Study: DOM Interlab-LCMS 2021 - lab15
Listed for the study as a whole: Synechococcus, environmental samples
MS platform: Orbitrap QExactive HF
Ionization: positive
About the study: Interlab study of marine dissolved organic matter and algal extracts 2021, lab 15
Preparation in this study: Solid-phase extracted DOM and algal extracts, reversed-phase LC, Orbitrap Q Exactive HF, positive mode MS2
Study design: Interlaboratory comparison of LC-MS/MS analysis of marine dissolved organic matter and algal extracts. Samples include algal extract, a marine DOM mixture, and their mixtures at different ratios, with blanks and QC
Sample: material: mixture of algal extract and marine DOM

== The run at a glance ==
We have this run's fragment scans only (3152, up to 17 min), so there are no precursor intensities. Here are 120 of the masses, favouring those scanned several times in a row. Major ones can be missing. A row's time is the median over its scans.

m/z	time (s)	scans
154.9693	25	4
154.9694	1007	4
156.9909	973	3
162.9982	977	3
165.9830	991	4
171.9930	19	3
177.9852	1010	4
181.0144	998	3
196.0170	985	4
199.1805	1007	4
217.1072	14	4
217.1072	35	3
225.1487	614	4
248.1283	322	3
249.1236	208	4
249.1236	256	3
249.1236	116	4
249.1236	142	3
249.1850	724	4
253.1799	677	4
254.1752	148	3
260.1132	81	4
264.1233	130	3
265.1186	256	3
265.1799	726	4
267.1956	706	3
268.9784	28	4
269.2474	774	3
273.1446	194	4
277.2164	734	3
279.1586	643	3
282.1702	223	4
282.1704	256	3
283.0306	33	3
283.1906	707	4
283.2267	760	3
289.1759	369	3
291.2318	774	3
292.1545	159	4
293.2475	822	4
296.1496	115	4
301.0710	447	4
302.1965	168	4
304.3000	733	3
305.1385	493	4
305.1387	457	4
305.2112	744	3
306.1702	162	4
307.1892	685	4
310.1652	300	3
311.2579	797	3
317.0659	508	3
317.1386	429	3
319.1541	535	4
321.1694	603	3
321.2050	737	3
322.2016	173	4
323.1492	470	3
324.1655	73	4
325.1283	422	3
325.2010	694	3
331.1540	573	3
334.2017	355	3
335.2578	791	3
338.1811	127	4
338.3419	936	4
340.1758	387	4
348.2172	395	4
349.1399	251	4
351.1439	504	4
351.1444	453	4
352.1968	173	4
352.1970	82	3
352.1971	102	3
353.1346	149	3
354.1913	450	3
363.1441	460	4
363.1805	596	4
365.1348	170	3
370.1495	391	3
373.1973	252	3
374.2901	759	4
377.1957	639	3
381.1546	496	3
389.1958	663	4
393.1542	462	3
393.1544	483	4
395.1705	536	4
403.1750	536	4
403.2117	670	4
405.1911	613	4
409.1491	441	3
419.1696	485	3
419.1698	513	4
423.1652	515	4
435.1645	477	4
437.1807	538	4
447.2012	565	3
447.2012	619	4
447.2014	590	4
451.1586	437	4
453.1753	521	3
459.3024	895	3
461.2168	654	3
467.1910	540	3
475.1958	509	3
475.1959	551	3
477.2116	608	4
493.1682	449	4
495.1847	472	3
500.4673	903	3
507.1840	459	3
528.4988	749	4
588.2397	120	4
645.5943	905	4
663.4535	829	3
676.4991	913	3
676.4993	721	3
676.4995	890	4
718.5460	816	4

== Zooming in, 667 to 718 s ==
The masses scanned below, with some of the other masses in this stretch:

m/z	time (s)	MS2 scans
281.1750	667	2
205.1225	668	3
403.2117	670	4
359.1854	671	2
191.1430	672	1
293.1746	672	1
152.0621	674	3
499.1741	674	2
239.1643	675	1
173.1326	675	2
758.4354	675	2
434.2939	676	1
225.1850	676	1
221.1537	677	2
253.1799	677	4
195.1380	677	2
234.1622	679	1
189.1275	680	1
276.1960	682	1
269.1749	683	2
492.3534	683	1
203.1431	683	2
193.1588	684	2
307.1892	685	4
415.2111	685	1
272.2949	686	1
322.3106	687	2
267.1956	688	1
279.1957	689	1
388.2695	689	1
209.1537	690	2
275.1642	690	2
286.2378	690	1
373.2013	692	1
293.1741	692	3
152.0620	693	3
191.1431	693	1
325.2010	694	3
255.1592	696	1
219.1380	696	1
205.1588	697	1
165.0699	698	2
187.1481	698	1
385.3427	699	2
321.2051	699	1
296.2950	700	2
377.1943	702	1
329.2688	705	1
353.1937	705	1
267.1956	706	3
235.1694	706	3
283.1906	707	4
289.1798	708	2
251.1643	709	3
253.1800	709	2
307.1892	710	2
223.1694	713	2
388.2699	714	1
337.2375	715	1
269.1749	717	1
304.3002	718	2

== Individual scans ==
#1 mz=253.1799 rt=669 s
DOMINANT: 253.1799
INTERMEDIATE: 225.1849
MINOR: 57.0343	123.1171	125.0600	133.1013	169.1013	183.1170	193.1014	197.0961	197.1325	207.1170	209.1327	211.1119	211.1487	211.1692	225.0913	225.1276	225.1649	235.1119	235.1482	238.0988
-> The ion is C15H25O3+.

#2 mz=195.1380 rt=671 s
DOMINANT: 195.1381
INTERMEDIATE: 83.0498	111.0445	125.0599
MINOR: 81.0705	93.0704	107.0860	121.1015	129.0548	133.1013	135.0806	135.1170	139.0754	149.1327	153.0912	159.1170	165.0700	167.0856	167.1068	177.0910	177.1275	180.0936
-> The ion is C12H19O2+. Estimated probability 1.00.
Peak formulas, by exact mass:
- m/z 195.1381 precursor
- m/z 177.1275 C12H17O+ (H2O lost)
- m/z 167.1068 C10H15O2+ (C2H4 lost)
- m/z 159.1170 C12H15+ (2 H2O lost)
- m/z 153.0912 C9H13O2+ (C3H6 lost)
- m/z 149.1327 C11H17+ (CH2O2 lost)
- m/z 139.0754 C8H11O2+ (C4H8 lost)
- m/z 135.1170 C10H15+ (C2H4O2 lost)
- m/z 135.0806 C9H11O+ (C3H8O lost)
- m/z 133.1013 C10H13+ (C2H6O2 lost)
- m/z 125.0599 C7H9O2+ (C5H10 lost)
- m/z 121.1015 C9H13+ (C3H6O2 lost)
- m/z 111.0445 C6H7O2+ (C6H12 lost)
- m/z 107.0860 C8H11+ (C4H8O2 lost)
- m/z 93.0704 C7H9+
- m/z 83.0498 C5H7O+
- m/z 81.0705 C6H9+

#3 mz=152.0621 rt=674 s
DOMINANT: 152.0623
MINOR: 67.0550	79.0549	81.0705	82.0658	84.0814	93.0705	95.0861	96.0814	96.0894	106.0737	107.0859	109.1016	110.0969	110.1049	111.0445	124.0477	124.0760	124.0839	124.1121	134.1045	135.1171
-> Unassigned.

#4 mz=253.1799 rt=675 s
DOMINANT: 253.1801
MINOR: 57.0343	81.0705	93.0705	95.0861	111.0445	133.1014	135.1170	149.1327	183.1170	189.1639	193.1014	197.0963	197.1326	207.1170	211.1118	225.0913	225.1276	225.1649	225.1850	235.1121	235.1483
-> The ion is C15H25O3+. Estimated probability 1.00.
Peak formulas, by exact mass:
- m/z 253.1801 precursor
- m/z 225.1850 C14H25O2+ (CO lost)
- m/z 189.1639 C14H21+ (CH2O2 + H2O lost)
- m/z 183.1170 C14H15+
- m/z 149.1327 C11H17+
- m/z 135.1170 C10H15+
- m/z 133.1014 C10H13+
- m/z 111.0445 C6H7O2+
- m/z 95.0861 C7H11+
- m/z 93.0705 C7H9+
- m/z 81.0705 C6H9+
- m/z 57.0343 C3H5O+

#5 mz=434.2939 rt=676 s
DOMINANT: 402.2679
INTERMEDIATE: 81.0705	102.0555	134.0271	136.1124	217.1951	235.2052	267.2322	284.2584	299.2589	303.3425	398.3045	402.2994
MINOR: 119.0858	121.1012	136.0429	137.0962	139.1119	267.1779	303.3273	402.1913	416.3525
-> Likely formula C22H43NO5S ([M+H]+, ion C22H44NO5S+). Estimated probability 0.89. Class: Carboxylic acids and derivatives. A better scan would help confirm this.
Peak formulas, by exact mass:
- m/z 402.2679 C21H40NO4S+ (CH4O lost)
- m/z 299.2589 C18H35O3+
- m/z 284.2584 C17H34NO2+
- m/z 267.2322 C17H31O2+
- m/z 217.1951 C16H25+
- m/z 139.1119 C9H15O+
- m/z 137.0962 C9H13O+
- m/z 136.1124 C9H14N+
- m/z 136.0429 C4H10NO2S+
- m/z 134.0271 C4H8NO2S+
- m/z 121.1012 C9H13+
- m/z 119.0858 C9H11+
- m/z 102.0555 C4H8NO2+
- m/z 81.0705 C6H9+

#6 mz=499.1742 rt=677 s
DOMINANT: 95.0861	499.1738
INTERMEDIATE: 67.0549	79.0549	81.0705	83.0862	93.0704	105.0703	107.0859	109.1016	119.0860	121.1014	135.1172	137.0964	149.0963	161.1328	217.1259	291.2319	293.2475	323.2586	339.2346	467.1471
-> Low-mass fragments fit 161.1328 C12H17+, 149.0963 C10H13O+, 137.0964 C9H13O+, 135.1172 C10H15+, 121.1014 C9H13+, 119.0860 C9H11+, 109.1016 C8H13+, 107.0859 C8H11+, 105.0703 C8H9+, 95.0861 C7H11+, 93.0704 C7H9+, 83.0862 C6H11+, 81.0705 C6H9+, 79.0549 C6H7+.

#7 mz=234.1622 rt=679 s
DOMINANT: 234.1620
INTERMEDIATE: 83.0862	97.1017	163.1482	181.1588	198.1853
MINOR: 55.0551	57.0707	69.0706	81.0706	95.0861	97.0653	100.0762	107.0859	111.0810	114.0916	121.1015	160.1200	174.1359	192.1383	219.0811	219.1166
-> Tentative composition C12H25ClNO+. Estimated probability 0.79.
Peak formulas, by exact mass:
- m/z 234.1620 precursor
- m/z 198.1853 C12H24NO+ (HCl lost)
- m/z 121.1015 C9H13+
- m/z 114.0916 C6H12NO+
- m/z 111.0810 C7H11O+
- m/z 107.0859 C8H11+
- m/z 100.0762 C5H10NO+
- m/z 97.1017 C7H13+
- m/z 97.0653 C6H9O+
- m/z 95.0861 C7H11+
- m/z 83.0862 C6H11+
- m/z 81.0706 C6H9+
- m/z 69.0706 C5H9+
- m/z 57.0707 C4H9+
- m/z 55.0551 C4H7+

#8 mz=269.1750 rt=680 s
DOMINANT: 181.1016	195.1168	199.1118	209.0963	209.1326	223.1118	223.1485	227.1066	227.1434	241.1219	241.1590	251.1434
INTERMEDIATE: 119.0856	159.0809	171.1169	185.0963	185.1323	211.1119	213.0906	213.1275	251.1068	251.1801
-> Tentative composition C15H25O4+. This spectrum alone may not be enough to confirm it.

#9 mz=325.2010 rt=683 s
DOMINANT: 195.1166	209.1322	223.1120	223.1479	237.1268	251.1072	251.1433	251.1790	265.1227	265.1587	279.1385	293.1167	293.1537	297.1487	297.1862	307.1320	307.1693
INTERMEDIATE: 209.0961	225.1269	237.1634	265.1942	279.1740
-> Likely calcium adduct ion: CaC13H32N3O2Na+. Estimated probability 0.64.

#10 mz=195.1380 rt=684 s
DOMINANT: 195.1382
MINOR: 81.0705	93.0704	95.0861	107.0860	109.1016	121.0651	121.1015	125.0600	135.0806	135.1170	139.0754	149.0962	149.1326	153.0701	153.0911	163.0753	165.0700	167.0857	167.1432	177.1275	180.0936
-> The ion is C12H19O2+. Estimated probability 1.00.
Peak formulas, by exact mass:
- m/z 195.1382 precursor
- m/z 177.1275 C12H17O+ (H2O lost)
- m/z 167.1432 C11H19O+ (CO lost)
- m/z 153.0911 C9H13O2+ (C3H6 lost)
- m/z 149.1326 C11H17+ (CH2O2 lost)
- m/z 149.0962 C10H13O+ (C2H6O lost)
- m/z 139.0754 C8H11O2+ (C4H8 lost)
- m/z 135.1170 C10H15+ (C2H4O2 lost)
- m/z 135.0806 C9H11O+ (C3H8O lost)
- m/z 125.0600 C7H9O2+ (C5H10 lost)
- m/z 121.1015 C9H13+ (C3H6O2 lost)
- m/z 121.0651 C8H9O+ (C4H10O lost)
- m/z 109.1016 C8H13+ (C4H6O2 lost)
- m/z 107.0860 C8H11+ (C4H8O2 lost)
- m/z 95.0861 C7H11+
- m/z 93.0704 C7H9+
- m/z 81.0705 C6H9+

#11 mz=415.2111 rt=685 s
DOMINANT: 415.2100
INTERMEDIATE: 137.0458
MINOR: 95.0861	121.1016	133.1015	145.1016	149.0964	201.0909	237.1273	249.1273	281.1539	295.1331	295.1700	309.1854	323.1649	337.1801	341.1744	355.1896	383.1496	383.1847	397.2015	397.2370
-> Neutral losses: H2O to 397.2015. Low-mass fragments fit 149.0964 C10H13O+, 145.1016 C11H13+, 137.0458 C5H5N4O+, 133.1015 C10H13+, 121.1016 C9H13+, 95.0861 C7H11+.

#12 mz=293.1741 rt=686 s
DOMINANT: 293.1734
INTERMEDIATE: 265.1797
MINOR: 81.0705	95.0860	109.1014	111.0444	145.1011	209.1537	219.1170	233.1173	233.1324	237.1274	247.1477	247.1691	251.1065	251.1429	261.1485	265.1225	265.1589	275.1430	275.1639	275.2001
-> Neutral losses: H2O to 275.1639, CO to 265.1797, CH4O to 261.1485, CH2O2 to 247.1691. Low-mass fragments fit 145.1011 C11H13+, 111.0444 C6H7O2+, 109.1014 C8H13+, 95.0860 C7H11+, 81.0705 C6H9+.

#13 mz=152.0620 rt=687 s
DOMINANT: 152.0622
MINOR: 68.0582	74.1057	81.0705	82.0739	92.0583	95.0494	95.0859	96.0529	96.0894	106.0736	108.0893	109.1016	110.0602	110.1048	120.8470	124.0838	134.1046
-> No confident match or formula.

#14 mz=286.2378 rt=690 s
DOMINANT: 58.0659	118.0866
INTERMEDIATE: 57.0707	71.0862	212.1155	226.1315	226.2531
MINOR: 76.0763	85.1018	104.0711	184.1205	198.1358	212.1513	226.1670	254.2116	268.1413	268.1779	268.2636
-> Likely formula C16H31NO3 ([M+H]+, ion C16H32NO3+). Estimated probability 0.87.
Peak formulas, by exact mass:
- m/z 254.2116 C15H28NO2+ (CH4O lost)
- m/z 118.0866 C5H12NO2+
- m/z 104.0711 C4H10NO2+
- m/z 85.1018 C6H13+
- m/z 76.0763 C3H10NO+
- m/z 71.0862 C5H11+
- m/z 58.0659 C3H8N+
- m/z 57.0707 C4H9+

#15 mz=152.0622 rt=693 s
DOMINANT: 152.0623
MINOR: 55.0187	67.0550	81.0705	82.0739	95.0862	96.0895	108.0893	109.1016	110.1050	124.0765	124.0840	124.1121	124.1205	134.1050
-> Unknown.

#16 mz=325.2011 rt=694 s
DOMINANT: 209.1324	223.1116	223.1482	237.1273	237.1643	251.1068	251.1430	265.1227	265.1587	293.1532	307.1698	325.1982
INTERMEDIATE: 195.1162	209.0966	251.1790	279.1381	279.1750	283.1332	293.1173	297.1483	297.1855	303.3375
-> Likely calcium adduct ion: CaC13H32N3O2Na+. Estimated probability 0.64.

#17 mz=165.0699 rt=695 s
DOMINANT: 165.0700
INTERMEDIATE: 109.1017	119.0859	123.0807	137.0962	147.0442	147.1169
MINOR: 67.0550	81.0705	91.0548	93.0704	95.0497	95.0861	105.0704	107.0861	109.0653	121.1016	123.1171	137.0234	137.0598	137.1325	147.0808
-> Low-mass fragments fit 91.0548 C7H7+. Possible markers: 91.0548 (benzyl or tropylium).

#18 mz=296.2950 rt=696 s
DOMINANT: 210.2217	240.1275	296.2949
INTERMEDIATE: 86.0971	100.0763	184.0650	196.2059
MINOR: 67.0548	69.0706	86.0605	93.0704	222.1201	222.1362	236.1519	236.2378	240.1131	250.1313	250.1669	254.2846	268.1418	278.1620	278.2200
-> Likely formula C19H37NO ([M+H]+, ion C19H38NO+). Estimated probability 0.72.
Peak formulas, by exact mass:
- m/z 296.2949 precursor
- m/z 254.2846 C17H36N+ (C2H2O lost)
- m/z 236.2378 C16H30N+ (C3H8O lost)
- m/z 210.2217 C14H28N+ (C5H10O lost)
- m/z 196.2059 C13H26N+
- m/z 100.0763 C5H10NO+
- m/z 93.0704 C7H9+
- m/z 86.0971 C5H12N+
- m/z 86.0605 C4H8NO+
- m/z 69.0706 C5H9+
- m/z 67.0548 C5H7+

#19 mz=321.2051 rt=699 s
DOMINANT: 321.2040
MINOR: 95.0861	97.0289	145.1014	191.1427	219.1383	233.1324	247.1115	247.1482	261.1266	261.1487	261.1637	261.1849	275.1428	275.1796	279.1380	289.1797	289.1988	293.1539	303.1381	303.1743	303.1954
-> Neutral losses: H2O to 303.1954, CH4O to 289.1797, C2H4O2 to 261.1849. Low-mass fragments fit 145.1014 C11H13+, 97.0289 C5H5O2+, 95.0861 C7H11+.

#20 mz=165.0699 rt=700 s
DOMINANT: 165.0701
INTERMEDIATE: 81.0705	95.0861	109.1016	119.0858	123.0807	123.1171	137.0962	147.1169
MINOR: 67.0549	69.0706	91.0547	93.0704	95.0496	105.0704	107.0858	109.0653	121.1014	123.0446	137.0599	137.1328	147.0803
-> Low-mass fragments fit 91.0547 C7H7+. Possible markers: 91.0547 (benzyl or tropylium).

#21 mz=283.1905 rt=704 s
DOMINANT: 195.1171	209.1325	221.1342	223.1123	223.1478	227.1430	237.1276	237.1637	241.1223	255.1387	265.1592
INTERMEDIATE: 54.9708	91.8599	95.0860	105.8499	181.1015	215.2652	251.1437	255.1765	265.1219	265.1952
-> Tentative composition C16H27O4+. This spectrum alone may not be enough to confirm it.

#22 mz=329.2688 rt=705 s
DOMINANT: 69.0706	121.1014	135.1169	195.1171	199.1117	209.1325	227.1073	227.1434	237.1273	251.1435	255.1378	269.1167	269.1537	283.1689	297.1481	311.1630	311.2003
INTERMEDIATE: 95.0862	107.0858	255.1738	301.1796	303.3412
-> The ion is C19H37O4+. A better scan would help confirm this.

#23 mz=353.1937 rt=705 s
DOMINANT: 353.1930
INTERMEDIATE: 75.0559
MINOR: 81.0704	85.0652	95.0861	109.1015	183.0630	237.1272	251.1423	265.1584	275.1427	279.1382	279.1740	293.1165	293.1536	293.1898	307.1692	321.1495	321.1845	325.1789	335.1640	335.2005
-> Low-mass fragments fit 109.1015 C8H13+, 95.0861 C7H11+, 85.0652 C5H9O+, 81.0704 C6H9+, 75.0559 C2H7N2O+.

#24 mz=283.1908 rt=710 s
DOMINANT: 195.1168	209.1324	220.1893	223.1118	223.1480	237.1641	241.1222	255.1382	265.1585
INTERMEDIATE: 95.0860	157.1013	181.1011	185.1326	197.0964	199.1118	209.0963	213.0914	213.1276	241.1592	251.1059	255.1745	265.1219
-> The ion is C16H27O4+. Another ion of the same compound would help confirm this.

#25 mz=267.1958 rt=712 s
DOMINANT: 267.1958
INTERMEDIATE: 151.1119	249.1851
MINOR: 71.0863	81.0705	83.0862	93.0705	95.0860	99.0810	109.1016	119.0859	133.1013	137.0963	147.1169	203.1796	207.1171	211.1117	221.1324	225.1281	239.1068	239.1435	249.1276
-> The ion is C16H27O3+. Estimated probability 1.00.
Peak formulas, by exact mass:
- m/z 267.1958 precursor
- m/z 249.1851 C16H25O2+ (H2O lost)
- m/z 203.1796 C15H23+ (CH2O2 + H2O lost)
- m/z 151.1119 C10H15O+
- m/z 147.1169 C11H15+
- m/z 137.0963 C9H13O+
- m/z 133.1013 C10H13+
- m/z 119.0859 C9H11+
- m/z 109.1016 C8H13+
- m/z 99.0810 C6H11O+
- m/z 95.0860 C7H11+
- m/z 93.0705 C7H9+
- m/z 83.0862 C6H11+
- m/z 81.0705 C6H9+
- m/z 71.0863 C5H11+

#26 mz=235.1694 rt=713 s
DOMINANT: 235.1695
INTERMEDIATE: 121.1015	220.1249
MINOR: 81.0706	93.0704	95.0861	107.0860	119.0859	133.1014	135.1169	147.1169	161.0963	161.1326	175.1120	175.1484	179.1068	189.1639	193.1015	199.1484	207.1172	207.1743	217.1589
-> The ion is C15H23O2+. Estimated probability 1.00.
Peak formulas, by exact mass:
- m/z 235.1695 precursor
- m/z 217.1589 C15H21O+ (H2O lost)
- m/z 207.1743 C14H23O+ (CO lost)
- m/z 199.1484 C15H19+ (2 H2O lost)
- m/z 189.1639 C14H21+ (CH2O2 lost)
- m/z 179.1068 C11H15O2+ (C4H8 lost)
- m/z 175.1484 C13H19+ (C2H4O2 lost)
- m/z 175.1120 C12H15O+ (C3H8O lost)
- m/z 161.1326 C12H17+ (C3H6O2 lost)
- m/z 161.0963 C11H13O+ (C4H10O lost)
- m/z 147.1169 C11H15+ (C4H8O2 lost)
- m/z 135.1169 C10H15+
- m/z 133.1014 C10H13+
- m/z 121.1015 C9H13+
- m/z 119.0859 C9H11+
- m/z 107.0860 C8H11+
- m/z 95.0861 C7H11+
- m/z 93.0704 C7H9+
- m/z 81.0706 C6H9+

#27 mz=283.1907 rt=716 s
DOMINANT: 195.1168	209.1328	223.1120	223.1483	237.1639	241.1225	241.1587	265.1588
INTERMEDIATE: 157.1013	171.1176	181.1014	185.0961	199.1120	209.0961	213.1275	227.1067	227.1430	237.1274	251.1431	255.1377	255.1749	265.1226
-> The ion is C16H27O4+. Another ion of the same compound would help confirm this.

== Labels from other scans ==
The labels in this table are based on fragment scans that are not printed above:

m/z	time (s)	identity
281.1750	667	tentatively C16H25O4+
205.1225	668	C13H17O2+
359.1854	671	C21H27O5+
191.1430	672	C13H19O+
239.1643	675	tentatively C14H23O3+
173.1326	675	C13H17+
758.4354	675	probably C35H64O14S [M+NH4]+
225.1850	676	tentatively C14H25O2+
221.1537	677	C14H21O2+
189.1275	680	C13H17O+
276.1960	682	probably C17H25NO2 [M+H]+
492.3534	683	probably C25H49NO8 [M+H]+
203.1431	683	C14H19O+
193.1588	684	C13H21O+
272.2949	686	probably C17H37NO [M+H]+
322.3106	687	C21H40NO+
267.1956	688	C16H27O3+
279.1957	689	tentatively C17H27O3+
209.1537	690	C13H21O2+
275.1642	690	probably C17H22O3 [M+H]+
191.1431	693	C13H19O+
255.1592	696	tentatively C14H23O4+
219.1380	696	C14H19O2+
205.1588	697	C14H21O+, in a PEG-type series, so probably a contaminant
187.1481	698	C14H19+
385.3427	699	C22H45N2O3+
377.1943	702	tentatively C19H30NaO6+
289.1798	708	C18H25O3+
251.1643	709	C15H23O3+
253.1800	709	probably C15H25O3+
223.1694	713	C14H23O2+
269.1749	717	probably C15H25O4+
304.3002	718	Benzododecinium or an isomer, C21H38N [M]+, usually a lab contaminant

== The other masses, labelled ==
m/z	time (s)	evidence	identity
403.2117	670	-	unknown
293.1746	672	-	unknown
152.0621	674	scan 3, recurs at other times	unknown (perhaps background, or a peak's tail)
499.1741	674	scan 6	unknown
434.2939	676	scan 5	probably C22H43NO5S [M+H]+
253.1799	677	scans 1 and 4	probably C15H25O3+
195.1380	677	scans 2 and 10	C12H19O2+
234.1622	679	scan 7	tentatively C12H25ClNO+
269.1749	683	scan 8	tentatively C15H25O4+
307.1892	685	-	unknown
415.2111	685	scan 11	unknown
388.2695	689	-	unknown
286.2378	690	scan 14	probably C16H31NO3 [M+H]+
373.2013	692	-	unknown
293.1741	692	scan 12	unknown
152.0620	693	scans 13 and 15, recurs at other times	unknown (perhaps background, or a peak's tail)
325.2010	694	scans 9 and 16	probably a calcium adduct ion
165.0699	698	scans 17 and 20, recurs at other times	unknown (perhaps background, or a peak's tail)
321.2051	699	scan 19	unknown
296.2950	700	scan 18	probably C19H37NO [M+H]+
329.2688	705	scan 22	probably C19H37O4+
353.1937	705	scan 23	unknown
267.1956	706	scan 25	C16H27O3+
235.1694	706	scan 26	C15H23O2+
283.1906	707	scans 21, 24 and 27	tentatively C16H27O4+
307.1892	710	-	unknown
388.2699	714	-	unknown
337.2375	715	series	likely an ethoxylated polymer, one of a series with steps of C2H4O